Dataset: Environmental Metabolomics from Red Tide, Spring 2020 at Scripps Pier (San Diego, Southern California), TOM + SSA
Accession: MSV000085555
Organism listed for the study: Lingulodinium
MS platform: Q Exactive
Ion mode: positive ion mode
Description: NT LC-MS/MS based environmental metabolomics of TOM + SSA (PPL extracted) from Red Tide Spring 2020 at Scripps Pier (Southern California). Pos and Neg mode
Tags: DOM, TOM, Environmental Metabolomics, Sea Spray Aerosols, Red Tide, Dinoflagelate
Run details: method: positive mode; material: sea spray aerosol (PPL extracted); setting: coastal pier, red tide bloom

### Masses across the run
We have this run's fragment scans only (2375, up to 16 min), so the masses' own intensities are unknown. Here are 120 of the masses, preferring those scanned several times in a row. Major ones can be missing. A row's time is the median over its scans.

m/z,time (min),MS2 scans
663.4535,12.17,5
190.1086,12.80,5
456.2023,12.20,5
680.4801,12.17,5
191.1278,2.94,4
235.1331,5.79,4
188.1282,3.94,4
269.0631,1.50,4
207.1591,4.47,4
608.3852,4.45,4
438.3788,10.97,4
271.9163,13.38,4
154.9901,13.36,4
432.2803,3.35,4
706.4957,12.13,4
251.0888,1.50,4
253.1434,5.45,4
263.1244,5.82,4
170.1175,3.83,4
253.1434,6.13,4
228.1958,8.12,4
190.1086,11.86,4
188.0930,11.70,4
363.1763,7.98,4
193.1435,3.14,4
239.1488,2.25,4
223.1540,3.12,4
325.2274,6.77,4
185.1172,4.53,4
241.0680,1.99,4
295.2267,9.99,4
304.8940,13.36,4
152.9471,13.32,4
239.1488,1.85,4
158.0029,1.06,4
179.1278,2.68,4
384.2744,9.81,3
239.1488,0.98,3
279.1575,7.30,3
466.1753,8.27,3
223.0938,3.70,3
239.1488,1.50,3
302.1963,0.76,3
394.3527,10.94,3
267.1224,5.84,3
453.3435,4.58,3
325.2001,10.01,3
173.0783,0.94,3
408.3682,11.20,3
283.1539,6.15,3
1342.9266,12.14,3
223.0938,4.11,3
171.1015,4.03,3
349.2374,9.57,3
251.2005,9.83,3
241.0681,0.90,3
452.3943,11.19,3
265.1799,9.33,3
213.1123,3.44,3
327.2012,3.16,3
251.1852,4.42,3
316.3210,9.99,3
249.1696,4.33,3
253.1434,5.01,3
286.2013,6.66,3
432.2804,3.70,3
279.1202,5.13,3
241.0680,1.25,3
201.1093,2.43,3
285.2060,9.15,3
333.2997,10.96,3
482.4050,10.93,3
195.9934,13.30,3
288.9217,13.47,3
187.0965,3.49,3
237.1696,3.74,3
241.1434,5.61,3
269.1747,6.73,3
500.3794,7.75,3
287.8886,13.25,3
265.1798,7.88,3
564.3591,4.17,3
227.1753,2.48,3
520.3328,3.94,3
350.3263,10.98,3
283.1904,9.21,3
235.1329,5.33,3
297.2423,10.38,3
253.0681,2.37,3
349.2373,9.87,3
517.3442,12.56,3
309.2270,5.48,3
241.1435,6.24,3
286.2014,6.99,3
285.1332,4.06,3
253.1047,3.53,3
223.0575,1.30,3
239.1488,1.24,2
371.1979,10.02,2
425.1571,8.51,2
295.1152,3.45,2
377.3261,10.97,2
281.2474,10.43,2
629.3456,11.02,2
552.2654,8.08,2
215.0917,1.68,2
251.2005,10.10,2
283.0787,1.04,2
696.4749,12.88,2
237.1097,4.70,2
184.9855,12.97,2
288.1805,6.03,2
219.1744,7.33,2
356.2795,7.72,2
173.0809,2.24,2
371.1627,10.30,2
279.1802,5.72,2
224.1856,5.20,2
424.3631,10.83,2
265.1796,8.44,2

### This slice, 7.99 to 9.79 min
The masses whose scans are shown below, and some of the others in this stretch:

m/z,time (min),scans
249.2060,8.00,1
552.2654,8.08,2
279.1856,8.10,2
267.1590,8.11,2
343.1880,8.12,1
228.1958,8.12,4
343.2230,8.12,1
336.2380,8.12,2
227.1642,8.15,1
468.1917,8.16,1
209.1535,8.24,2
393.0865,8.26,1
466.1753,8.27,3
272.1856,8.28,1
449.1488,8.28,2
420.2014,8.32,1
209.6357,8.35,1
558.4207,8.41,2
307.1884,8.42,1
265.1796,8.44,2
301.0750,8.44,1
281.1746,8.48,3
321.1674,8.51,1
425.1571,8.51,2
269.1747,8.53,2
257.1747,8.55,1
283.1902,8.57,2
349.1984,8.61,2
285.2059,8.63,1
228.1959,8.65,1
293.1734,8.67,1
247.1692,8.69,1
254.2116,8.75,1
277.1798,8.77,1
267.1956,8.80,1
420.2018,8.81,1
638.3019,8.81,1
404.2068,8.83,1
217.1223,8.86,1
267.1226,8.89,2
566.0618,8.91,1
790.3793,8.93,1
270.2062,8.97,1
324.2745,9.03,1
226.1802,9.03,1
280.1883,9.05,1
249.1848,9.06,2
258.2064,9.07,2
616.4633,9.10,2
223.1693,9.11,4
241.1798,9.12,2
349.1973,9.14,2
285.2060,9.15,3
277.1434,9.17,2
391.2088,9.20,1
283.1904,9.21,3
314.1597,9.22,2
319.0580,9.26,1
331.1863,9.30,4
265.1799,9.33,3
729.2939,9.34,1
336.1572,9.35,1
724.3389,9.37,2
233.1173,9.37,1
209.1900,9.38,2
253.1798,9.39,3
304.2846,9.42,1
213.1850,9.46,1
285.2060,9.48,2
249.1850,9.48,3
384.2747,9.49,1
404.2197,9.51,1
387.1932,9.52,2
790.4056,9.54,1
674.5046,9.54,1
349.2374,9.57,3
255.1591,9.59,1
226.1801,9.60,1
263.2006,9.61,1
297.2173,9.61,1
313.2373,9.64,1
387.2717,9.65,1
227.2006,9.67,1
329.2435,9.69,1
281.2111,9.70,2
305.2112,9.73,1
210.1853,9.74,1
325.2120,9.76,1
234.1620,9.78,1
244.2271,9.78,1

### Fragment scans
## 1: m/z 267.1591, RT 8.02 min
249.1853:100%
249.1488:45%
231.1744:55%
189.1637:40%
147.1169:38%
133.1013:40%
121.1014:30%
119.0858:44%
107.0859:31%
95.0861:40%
Ion formula C15H23O4+; adduct and structure open.
Assigned peaks:
95.0861 = C7H11+
107.0859 = C8H11+
119.0858 = C9H11+
147.1169 = C11H15+
189.1637 = C14H21+ (loss of CH2O4)
249.1488 = C15H21O3+ (loss of H2O)

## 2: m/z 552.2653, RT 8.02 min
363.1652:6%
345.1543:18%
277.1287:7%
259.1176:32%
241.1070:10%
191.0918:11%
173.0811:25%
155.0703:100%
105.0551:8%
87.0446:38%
[M+NH4]+ of C24H38O13, probably CC(O)CC(=O)OC(C)CC(=O)OC(C)CC(=O)OC(C)CC(=O)OC(C)CC(=O)OC(C)CC(=O)O. Class: Carboxylic acids and derivatives.
Assigned peaks:
87.0446 = C4H7O2+
105.0551 = C4H9O3+
155.0703 = C8H11O3+
173.0811 = C8H13O4+
191.0918 = C8H15O5+
241.1070 = C12H17O5+
259.1176 = C12H19O6+
277.1287 = C12H21O7+
345.1543 = C16H25O8+
363.1652 = C16H27O9+
Ranked candidates for C24H38O13 [M+NH4]+:
CC(O)CC(=O)OC(C)CC(=O)OC(C)CC(=O)OC(C)CC(=O)OC(C)CC(=O)OC(C)CC(=O)O, p=74%
not listed, p=26%

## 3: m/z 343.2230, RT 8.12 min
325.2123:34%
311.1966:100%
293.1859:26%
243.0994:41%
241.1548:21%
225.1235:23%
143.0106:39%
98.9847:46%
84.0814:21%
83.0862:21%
C17H31N2O5+; most likely C17H30N2O5 as [M+H]+. No structure assigned. A better scan would help confirm this.
Assigned peaks:
83.0862 = C6H11+
84.0814 = C5H10N+
225.1235 = C11H17N2O3+
241.1548 = C12H21N2O3+
293.1859 = C16H25N2O3+
311.1966 = C16H27N2O4+ (loss of CH4O)
325.2123 = C17H29N2O4+ (loss of H2O)

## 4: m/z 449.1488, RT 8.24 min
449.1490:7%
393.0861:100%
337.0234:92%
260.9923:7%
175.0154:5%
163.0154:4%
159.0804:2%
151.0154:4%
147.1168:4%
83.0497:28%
Tentatively CC(C)(C)c1ccc(OP2(=O)OCC3(COP(=O)(O)OC3)CO2)c(C(C)(C)C)c1 (C19H30O8P2, [M+H]+).
Assigned peaks:
83.0497 = C5H7O+
151.0154 = C4H8O4P+
163.0154 = C5H8O4P+
175.0154 = C6H8O4P+
260.9923 = C5H11O8P2+
393.0861 = C15H23O8P2+ (loss of C4H8)
449.1490 = C19H31O8P2+ (precursor)
Ranked candidates for C19H30O8P2 [M+H]+:
CC(C)(C)c1ccc(OP2(=O)OCC3(COP(=O)(O)OC3)CO2)c(C(C)(C)C)c1, p=51%
not listed, p=49%

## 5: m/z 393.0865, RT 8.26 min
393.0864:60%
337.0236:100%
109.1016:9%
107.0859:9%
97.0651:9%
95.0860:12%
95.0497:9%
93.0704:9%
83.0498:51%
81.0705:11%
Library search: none. Ranked ion formulas (unconfirmed): C15H23O8P2+ 0.16. Fragments with one fitting formula: 109.1016 C8H13+, 107.0859 C8H11+, 97.0651 C6H9O+, 95.0860 C7H11+, 95.0497 C6H7O+, 93.0704 C7H9+, 83.0498 C5H7O+, 81.0705 C6H9+.

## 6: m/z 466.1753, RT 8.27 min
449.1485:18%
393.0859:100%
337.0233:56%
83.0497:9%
Comes out with scan 4, and together they fit one molecule, C19H30O8P2, as [M+H]+ there and [M+NH4]+ here. That would make the ion C19H34NO8P2+.

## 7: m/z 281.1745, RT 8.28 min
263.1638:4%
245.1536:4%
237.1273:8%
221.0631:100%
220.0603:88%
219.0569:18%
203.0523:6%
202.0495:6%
Ion formula C16H25O4+; adduct and structure open. A better scan would help confirm this.

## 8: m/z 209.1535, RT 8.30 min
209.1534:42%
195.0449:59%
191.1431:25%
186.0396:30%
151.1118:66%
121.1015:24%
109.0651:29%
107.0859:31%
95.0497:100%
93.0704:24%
C13H21O2+; most likely C13H20O2 as [M+H]+. No structure assigned.
Assigned peaks:
93.0704 = C7H9+
95.0497 = C6H7O+
107.0859 = C8H11+
109.0651 = C7H9O+
151.1118 = C10H15O+ (loss of C3H6O)
191.1431 = C13H19O+ (loss of H2O)
209.1534 = C13H21O2+ (precursor)

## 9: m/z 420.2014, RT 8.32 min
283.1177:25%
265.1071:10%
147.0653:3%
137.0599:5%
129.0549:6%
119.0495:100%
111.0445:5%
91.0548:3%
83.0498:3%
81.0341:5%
C22H30NO7+; most likely C22H26O7 as [M+NH4]+. No structure assigned. Class: Benzene and substituted derivatives.
Assigned peaks:
81.0341 = C5H5O+
111.0445 = C6H7O2+
119.0495 = C8H7O+
129.0549 = C6H9O3+
137.0599 = C8H9O2+
265.1071 = C14H17O5+
283.1177 = C14H19O6+

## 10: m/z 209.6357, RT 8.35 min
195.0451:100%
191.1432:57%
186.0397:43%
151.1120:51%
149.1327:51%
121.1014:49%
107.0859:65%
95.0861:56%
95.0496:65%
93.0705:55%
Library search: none. No confident formula.

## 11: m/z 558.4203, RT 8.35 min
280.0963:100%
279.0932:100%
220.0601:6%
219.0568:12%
Ion formula C27H60NO10+; adduct and structure open. A better scan would help confirm this.

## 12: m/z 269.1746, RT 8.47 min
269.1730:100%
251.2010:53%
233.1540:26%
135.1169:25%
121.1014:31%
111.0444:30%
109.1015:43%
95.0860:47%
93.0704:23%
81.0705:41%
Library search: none. No confident formula. Losses from the precursor: 2 H2O to 233.1540. Fragments with one fitting formula: 135.1169 C10H15+, 111.0444 C6H7O2+, 109.1015 C8H13+, 95.0860 C7H11+, 93.0704 C7H9+, 81.0705 C6H9+.

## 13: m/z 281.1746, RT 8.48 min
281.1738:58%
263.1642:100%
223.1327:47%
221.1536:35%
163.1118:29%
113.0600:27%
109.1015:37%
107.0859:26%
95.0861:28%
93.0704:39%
C16H25O4+; most likely C16H24O4 as [M+H]+. No structure assigned.
Assigned peaks:
93.0704 = C7H9+
95.0861 = C7H11+
107.0859 = C8H11+
109.1015 = C8H13+
113.0600 = C6H9O2+
163.1118 = C11H15O+
221.1536 = C14H21O2+ (loss of C2H4O2)
223.1327 = C13H19O3+ (loss of C3H6O)
263.1642 = C16H23O3+ (loss of H2O)
281.1738 = C16H25O4+ (precursor)

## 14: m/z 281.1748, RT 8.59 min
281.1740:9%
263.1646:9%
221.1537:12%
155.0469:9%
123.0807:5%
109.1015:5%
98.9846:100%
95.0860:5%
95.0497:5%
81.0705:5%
Ion formula C16H25O4+; adduct and structure open. Some main peaks are unassigned, so the spectrum may be mixed.

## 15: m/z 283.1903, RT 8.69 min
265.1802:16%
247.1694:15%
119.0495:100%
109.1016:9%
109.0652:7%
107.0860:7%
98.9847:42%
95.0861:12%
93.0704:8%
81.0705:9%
C16H27O4+; most likely C16H26O4 as [M+H]+. No structure assigned.
Assigned peaks:
81.0705 = C6H9+
93.0704 = C7H9+
95.0861 = C7H11+
107.0860 = C8H11+
109.0652 = C7H9O+
109.1016 = C8H13+
119.0495 = C8H7O+
247.1694 = C16H23O2+ (loss of 2 H2O)
265.1802 = C16H25O3+ (loss of H2O)

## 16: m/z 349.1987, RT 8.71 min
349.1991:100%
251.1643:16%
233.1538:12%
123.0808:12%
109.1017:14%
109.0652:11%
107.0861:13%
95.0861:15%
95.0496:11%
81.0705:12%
C18H30NaO5+; most likely C18H30O5 as [M+Na]+. No structure assigned. A better scan would help confirm this.
Assigned peaks:
81.0705 = C6H9+
95.0496 = C6H7O+
95.0861 = C7H11+
107.0861 = C8H11+
109.0652 = C7H9O+
109.1017 = C8H13+
233.1538 = C15H21O2+
251.1643 = C15H23O3+ (loss of C3H7NaO2)
349.1991 = C18H30NaO5+ (precursor)

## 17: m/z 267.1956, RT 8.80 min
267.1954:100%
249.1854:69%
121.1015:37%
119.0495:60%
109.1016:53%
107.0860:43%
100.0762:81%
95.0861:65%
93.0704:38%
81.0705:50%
Ion formula C16H27O3+; adduct and structure open.
Assigned peaks:
81.0705 = C6H9+
93.0704 = C7H9+
95.0861 = C7H11+
107.0860 = C8H11+
109.1016 = C8H13+
119.0495 = C8H7O+
249.1854 = C16H25O2+ (loss of H2O)
267.1954 = C16H27O3+ (precursor)

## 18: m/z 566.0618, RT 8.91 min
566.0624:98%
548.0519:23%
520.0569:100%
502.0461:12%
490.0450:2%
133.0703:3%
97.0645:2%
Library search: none. No confident formula. Losses from the precursor: H2O to 548.0519, CH2O2 to 520.0569, CH2O2 + H2O to 502.0461.

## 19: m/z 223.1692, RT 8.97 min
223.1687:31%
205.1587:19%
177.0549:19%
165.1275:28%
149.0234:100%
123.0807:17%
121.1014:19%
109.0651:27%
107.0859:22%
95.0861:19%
Ion formula C14H23O2+; adduct and structure open.
Assigned peaks:
95.0861 = C7H11+
107.0859 = C8H11+
109.0651 = C7H9O+
165.1275 = C11H17O+ (loss of C3H6O)
205.1587 = C14H21O+ (loss of H2O)
223.1687 = C14H23O2+ (precursor)
Ranked candidates for C14H22O2 [M+H]+:
CC1=C(C=CC(C)(C)O)C(C)(C)CCC1=O, p=10%
not listed, p=90%

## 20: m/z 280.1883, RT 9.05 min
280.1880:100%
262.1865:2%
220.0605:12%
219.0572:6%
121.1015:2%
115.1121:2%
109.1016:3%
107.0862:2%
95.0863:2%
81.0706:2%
Ion formula C14H27NNaO3+; adduct and structure open. Another ion of the same compound would help confirm this.

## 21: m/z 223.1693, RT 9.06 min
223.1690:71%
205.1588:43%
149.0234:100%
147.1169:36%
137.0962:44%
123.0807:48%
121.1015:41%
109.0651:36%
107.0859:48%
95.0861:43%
Ion formula C14H23O2+; adduct and structure open.
Assigned peaks:
95.0861 = C7H11+
107.0859 = C8H11+
109.0651 = C7H9O+
147.1169 = C11H15+ (loss of C3H8O2)
205.1588 = C14H21O+ (loss of H2O)
223.1690 = C14H23O2+ (precursor)

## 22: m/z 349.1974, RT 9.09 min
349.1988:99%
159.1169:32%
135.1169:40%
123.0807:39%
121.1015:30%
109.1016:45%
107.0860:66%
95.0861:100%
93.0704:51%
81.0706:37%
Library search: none. Ranked ion formulas (unconfirmed): C15H29N2O7+ 0.23. Fragments with one fitting formula: 159.1169 C12H15+, 135.1169 C10H15+, 109.1016 C8H13+, 107.0860 C8H11+, 95.0861 C7H11+, 93.0704 C7H9+, 81.0706 C6H9+.

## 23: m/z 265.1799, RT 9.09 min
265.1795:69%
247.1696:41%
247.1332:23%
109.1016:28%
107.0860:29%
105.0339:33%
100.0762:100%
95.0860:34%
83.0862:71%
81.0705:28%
Ion formula C16H25O3+; adduct and structure open.
Assigned peaks:
81.0705 = C6H9+
83.0862 = C6H11+
95.0860 = C7H11+
105.0339 = C7H5O+
107.0860 = C8H11+
109.1016 = C8H13+
247.1696 = C16H23O2+ (loss of H2O)
265.1795 = C16H25O3+ (precursor)

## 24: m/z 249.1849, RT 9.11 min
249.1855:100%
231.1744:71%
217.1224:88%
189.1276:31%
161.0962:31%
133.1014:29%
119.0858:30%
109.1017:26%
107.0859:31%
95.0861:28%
Ion formula C16H25O2+; adduct and structure open.
Assigned peaks:
95.0861 = C7H11+
107.0859 = C8H11+
109.1017 = C8H13+
119.0858 = C9H11+
161.0962 = C11H13O+ (loss of C5H12O)
189.1276 = C13H17O+ (loss of C3H8O)
231.1744 = C16H23O+ (loss of H2O)
249.1855 = C16H25O2+ (precursor)

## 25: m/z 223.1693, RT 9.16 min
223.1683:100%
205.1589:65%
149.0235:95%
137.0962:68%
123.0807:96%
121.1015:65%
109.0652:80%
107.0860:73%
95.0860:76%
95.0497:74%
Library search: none. No confident formula. Losses from the precursor: H2O to 205.1589. Fragments with one fitting formula: 109.0652 C7H9O+, 107.0860 C8H11+, 95.0860 C7H11+, 95.0497 C6H7O+.

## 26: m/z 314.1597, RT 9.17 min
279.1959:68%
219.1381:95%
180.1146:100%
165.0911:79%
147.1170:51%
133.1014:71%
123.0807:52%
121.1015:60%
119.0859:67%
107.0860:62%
C15H24NO6+; most likely C15H20O6 as [M+NH4]+. No structure assigned.
Assigned peaks:
107.0860 = C8H11+
119.0859 = C9H11+
147.1170 = C11H15+
165.0911 = C10H13O2+
180.1146 = C11H16O2+•
219.1381 = C14H19O2+ (loss of CH5NO4)

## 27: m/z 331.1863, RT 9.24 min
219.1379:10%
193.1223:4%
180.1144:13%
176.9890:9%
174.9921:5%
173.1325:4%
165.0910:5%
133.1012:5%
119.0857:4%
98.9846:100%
Best ion formula, uncertain: C15H27N2O6+. Another ion of the same compound would help confirm this. Some main peaks are unassigned, so the spectrum may be mixed.

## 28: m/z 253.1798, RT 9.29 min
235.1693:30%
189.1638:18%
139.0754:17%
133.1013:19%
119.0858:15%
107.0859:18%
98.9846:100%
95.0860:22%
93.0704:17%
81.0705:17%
Ion formula C15H25O3+; adduct and structure open.
Assigned peaks:
81.0705 = C6H9+
93.0704 = C7H9+
95.0860 = C7H11+
107.0859 = C8H11+
119.0858 = C9H11+
139.0754 = C8H11O2+
189.1638 = C14H21+ (loss of CH2O2 + H2O)
235.1693 = C15H23O2+ (loss of H2O)

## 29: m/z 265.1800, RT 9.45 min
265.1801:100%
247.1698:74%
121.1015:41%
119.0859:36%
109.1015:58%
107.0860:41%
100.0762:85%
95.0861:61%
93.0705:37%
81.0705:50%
Ion formula C16H25O3+; adduct and structure open.
Assigned peaks:
81.0705 = C6H9+
93.0705 = C7H9+
95.0861 = C7H11+
107.0860 = C8H11+
109.1015 = C8H13+
119.0859 = C9H11+
247.1698 = C16H23O2+ (loss of H2O)
265.1801 = C16H25O3+ (precursor)

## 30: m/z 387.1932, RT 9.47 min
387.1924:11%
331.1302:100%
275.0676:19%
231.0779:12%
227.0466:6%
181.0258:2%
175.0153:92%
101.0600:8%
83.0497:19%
Ion formula C21H32KO4+; adduct and structure open. Another ion of the same compound would help confirm this.
Assigned peaks:
83.0497 = C5H7O+
101.0600 = C5H9O2+
175.0153 = C8H8KO2+
227.0466 = C12H12KO2+
231.0779 = C12H16KO2+
387.1924 = C21H32KO4+ (precursor)

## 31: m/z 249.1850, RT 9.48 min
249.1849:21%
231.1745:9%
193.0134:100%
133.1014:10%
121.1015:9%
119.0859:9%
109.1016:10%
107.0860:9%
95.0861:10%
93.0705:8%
Ion formula C16H25O2+; adduct and structure open. Some main peaks are unassigned, so the spectrum may be mixed.

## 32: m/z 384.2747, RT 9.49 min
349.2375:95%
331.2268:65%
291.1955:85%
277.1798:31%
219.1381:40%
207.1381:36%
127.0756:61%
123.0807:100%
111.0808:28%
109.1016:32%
C21H38NO5+; most likely C21H34O5 as [M+NH4]+. No structure assigned.
Assigned peaks:
109.1016 = C8H13+
111.0808 = C7H11O+
127.0756 = C7H11O2+
207.1381 = C13H19O2+
291.1955 = C18H27O3+
331.2268 = C21H31O3+ (loss of 2 H2O + NH3)
349.2375 = C21H33O4+ (loss of H2O + NH3)

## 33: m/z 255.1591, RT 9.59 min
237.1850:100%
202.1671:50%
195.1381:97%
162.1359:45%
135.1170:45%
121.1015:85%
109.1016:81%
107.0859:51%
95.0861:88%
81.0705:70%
Best ion formula, uncertain: C14H23O4+.
Assigned peaks:
81.0705 = C6H9+
95.0861 = C7H11+
107.0859 = C8H11+
109.1016 = C8H13+
135.1170 = C10H15+
195.1381 = C12H19O2+ (loss of C2H4O2)

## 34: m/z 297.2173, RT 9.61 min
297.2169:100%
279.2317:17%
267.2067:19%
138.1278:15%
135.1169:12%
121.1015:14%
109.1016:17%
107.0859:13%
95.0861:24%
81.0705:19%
Best ion formula, uncertain: C16H29N2O3+. The call may need more than this one scan.
Assigned peaks:
81.0705 = C6H9+
95.0861 = C7H11+
107.0859 = C8H11+
109.1016 = C8H13+
135.1169 = C10H15+
138.1278 = C9H16N+
267.2067 = C15H27N2O2+ (loss of CH2O)
297.2169 = C16H29N2O3+ (precursor)

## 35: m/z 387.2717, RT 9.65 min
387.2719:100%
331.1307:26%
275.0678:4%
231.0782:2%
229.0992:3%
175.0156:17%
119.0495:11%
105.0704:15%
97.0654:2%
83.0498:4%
Ion formula C19H40NaO6+; adduct and structure open. Another ion of the same compound would help confirm this.

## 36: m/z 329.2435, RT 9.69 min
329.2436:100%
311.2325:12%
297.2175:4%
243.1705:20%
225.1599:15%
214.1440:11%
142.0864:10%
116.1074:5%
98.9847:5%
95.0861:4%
C17H33N2O4+; most likely C17H32N2O4 as [M+H]+. No structure assigned.
Assigned peaks:
95.0861 = C7H11+
116.1074 = C6H14NO+
142.0864 = C7H12NO2+
214.1440 = C11H20NO3+
225.1599 = C12H21N2O2+
243.1705 = C12H23N2O3+ (loss of C5H10O)
297.2175 = C16H29N2O3+ (loss of CH4O)
329.2436 = C17H33N2O4+ (precursor)

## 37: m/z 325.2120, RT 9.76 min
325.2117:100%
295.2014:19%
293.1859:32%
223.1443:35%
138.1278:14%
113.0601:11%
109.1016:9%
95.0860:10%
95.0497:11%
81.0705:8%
Best ion formula, uncertain: C17H29N2O4+.
Assigned peaks:
81.0705 = C6H9+
95.0497 = C6H7O+
95.0860 = C7H11+
109.1016 = C8H13+
113.0601 = C6H9O2+
138.1278 = C9H16N+
223.1443 = C12H19N2O2+
293.1859 = C16H25N2O3+ (loss of CH4O)
295.2014 = C16H27N2O3+ (loss of CH2O)
325.2117 = C17H29N2O4+ (precursor)

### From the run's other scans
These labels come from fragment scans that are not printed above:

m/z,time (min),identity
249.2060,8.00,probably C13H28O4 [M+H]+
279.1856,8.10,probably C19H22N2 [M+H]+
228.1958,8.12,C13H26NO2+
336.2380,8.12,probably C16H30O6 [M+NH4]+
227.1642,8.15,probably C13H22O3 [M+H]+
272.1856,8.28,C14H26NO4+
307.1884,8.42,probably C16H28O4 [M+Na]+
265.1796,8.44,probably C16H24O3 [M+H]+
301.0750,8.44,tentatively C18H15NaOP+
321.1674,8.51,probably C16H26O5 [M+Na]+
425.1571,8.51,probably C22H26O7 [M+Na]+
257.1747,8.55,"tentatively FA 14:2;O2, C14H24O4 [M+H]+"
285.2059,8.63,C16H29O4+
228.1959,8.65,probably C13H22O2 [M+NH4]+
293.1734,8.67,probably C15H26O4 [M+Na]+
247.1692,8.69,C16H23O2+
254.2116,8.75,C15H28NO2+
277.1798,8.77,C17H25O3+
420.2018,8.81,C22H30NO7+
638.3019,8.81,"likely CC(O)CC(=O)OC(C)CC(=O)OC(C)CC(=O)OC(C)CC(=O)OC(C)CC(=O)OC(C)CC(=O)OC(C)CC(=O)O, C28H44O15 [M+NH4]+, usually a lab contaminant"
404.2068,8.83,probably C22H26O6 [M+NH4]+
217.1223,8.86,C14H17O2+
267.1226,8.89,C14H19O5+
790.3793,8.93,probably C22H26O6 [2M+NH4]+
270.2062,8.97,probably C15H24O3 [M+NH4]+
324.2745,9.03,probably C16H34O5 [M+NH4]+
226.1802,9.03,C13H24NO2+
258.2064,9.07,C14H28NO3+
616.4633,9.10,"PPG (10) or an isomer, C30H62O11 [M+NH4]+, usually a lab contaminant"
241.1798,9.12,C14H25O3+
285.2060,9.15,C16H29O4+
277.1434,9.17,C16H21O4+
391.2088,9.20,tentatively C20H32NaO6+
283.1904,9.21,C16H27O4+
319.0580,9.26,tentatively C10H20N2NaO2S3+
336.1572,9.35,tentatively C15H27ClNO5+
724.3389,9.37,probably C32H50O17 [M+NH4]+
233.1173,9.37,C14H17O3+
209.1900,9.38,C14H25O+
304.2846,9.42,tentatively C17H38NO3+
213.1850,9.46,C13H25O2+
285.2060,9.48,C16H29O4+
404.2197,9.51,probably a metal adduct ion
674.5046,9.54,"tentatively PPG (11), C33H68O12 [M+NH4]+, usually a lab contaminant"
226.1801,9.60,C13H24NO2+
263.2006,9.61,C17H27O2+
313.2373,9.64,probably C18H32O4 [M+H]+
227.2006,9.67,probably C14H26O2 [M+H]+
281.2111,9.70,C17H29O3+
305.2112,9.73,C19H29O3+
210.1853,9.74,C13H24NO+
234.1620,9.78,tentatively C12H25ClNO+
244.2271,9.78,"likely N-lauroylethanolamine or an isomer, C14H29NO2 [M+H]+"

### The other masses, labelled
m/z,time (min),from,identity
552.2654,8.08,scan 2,"likely CC(O)CC(=O)OC(C)CC(=O)OC(C)CC(=O)OC(C)CC(=O)OC(C)CC(=O)OC(C)CC(=O)O, C24H38O13 [M+NH4]+, usually a lab contaminant"
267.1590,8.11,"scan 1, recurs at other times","C15H23O4+ (perhaps background, or a peak's tail)"
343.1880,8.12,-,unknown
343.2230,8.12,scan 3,probably C17H30N2O5 [M+H]+
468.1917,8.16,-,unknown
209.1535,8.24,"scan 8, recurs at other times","probably C13H20O2 [M+H]+ (perhaps background, or a peak's tail)"
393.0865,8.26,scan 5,unknown
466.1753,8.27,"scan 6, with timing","probably [M+NH4]+ of the molecule that gives 449.1488 (C19H30O8P2), usually a lab contaminant"
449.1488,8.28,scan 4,"tentatively CC(C)(C)c1ccc(OP2(=O)OCC3(COP(=O)(O)OC3)CO2)c(C(C)(C)C)c1, C19H30O8P2 [M+H]+, usually a lab contaminant"
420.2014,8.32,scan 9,probably C22H26O7 [M+NH4]+
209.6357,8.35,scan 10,unknown
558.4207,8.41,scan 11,probably C27H60NO10+
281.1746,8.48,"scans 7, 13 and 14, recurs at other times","probably C16H24O4 [M+H]+ (perhaps background, or a peak's tail)"
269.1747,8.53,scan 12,unknown
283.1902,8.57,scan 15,probably C16H26O4 [M+H]+
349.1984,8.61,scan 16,probably C18H30O5 [M+Na]+
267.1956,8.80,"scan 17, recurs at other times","C16H27O3+ (perhaps background, or a peak's tail)"
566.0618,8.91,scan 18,unknown
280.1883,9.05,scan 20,probably C14H27NNaO3+
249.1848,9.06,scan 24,C16H25O2+
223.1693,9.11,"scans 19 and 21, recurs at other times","C14H23O2+ (perhaps background, or a peak's tail)"
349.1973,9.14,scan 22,unknown
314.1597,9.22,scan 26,probably C15H20O6 [M+NH4]+
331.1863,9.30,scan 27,tentatively C15H27N2O6+ (the spectrum may be mixed)
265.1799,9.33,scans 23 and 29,C16H25O3+
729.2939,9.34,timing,probably [M+Na]+ of the molecule that gives 724.3389 (C32H50O17)
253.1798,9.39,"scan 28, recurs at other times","C15H25O3+ (perhaps background, or a peak's tail)"
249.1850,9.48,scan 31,probably C16H25O2+ (the spectrum may be mixed)
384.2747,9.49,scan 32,probably C21H34O5 [M+NH4]+
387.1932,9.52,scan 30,probably C21H32KO4+
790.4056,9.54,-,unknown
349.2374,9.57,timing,probably [M+H-H2O]+ of the molecule that gives 384.2747 (C21H34O5)
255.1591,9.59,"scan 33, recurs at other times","tentatively C14H23O4+ (perhaps background, or a peak's tail)"
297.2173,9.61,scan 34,tentatively C16H29N2O3+
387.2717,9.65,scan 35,probably C19H40NaO6+
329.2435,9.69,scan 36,probably C17H32N2O4 [M+H]+
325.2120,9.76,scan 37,tentatively C17H29N2O4+

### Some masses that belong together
- At 8.28 min, 2 masses probably come from one molecule, tentatively CC(C)(C)c1ccc(OP2(=O)OCC3(COP(=O)(O)OC3)CO2)c(C(C)(C)C)c1 (C19H30O8P2), usually a lab contaminant: 449.1488 [M+H]+ and 466.1753 [M+NH4]+.
- At 9.37 min, 2 masses probably come from one molecule, C32H50O17: 724.3389 [M+NH4]+ and 729.2939 [M+Na]+.
- At 9.49 min, 2 masses probably come from one molecule, C21H34O5: 384.2747 [M+NH4]+ and 349.2374 [M+H-H2O]+.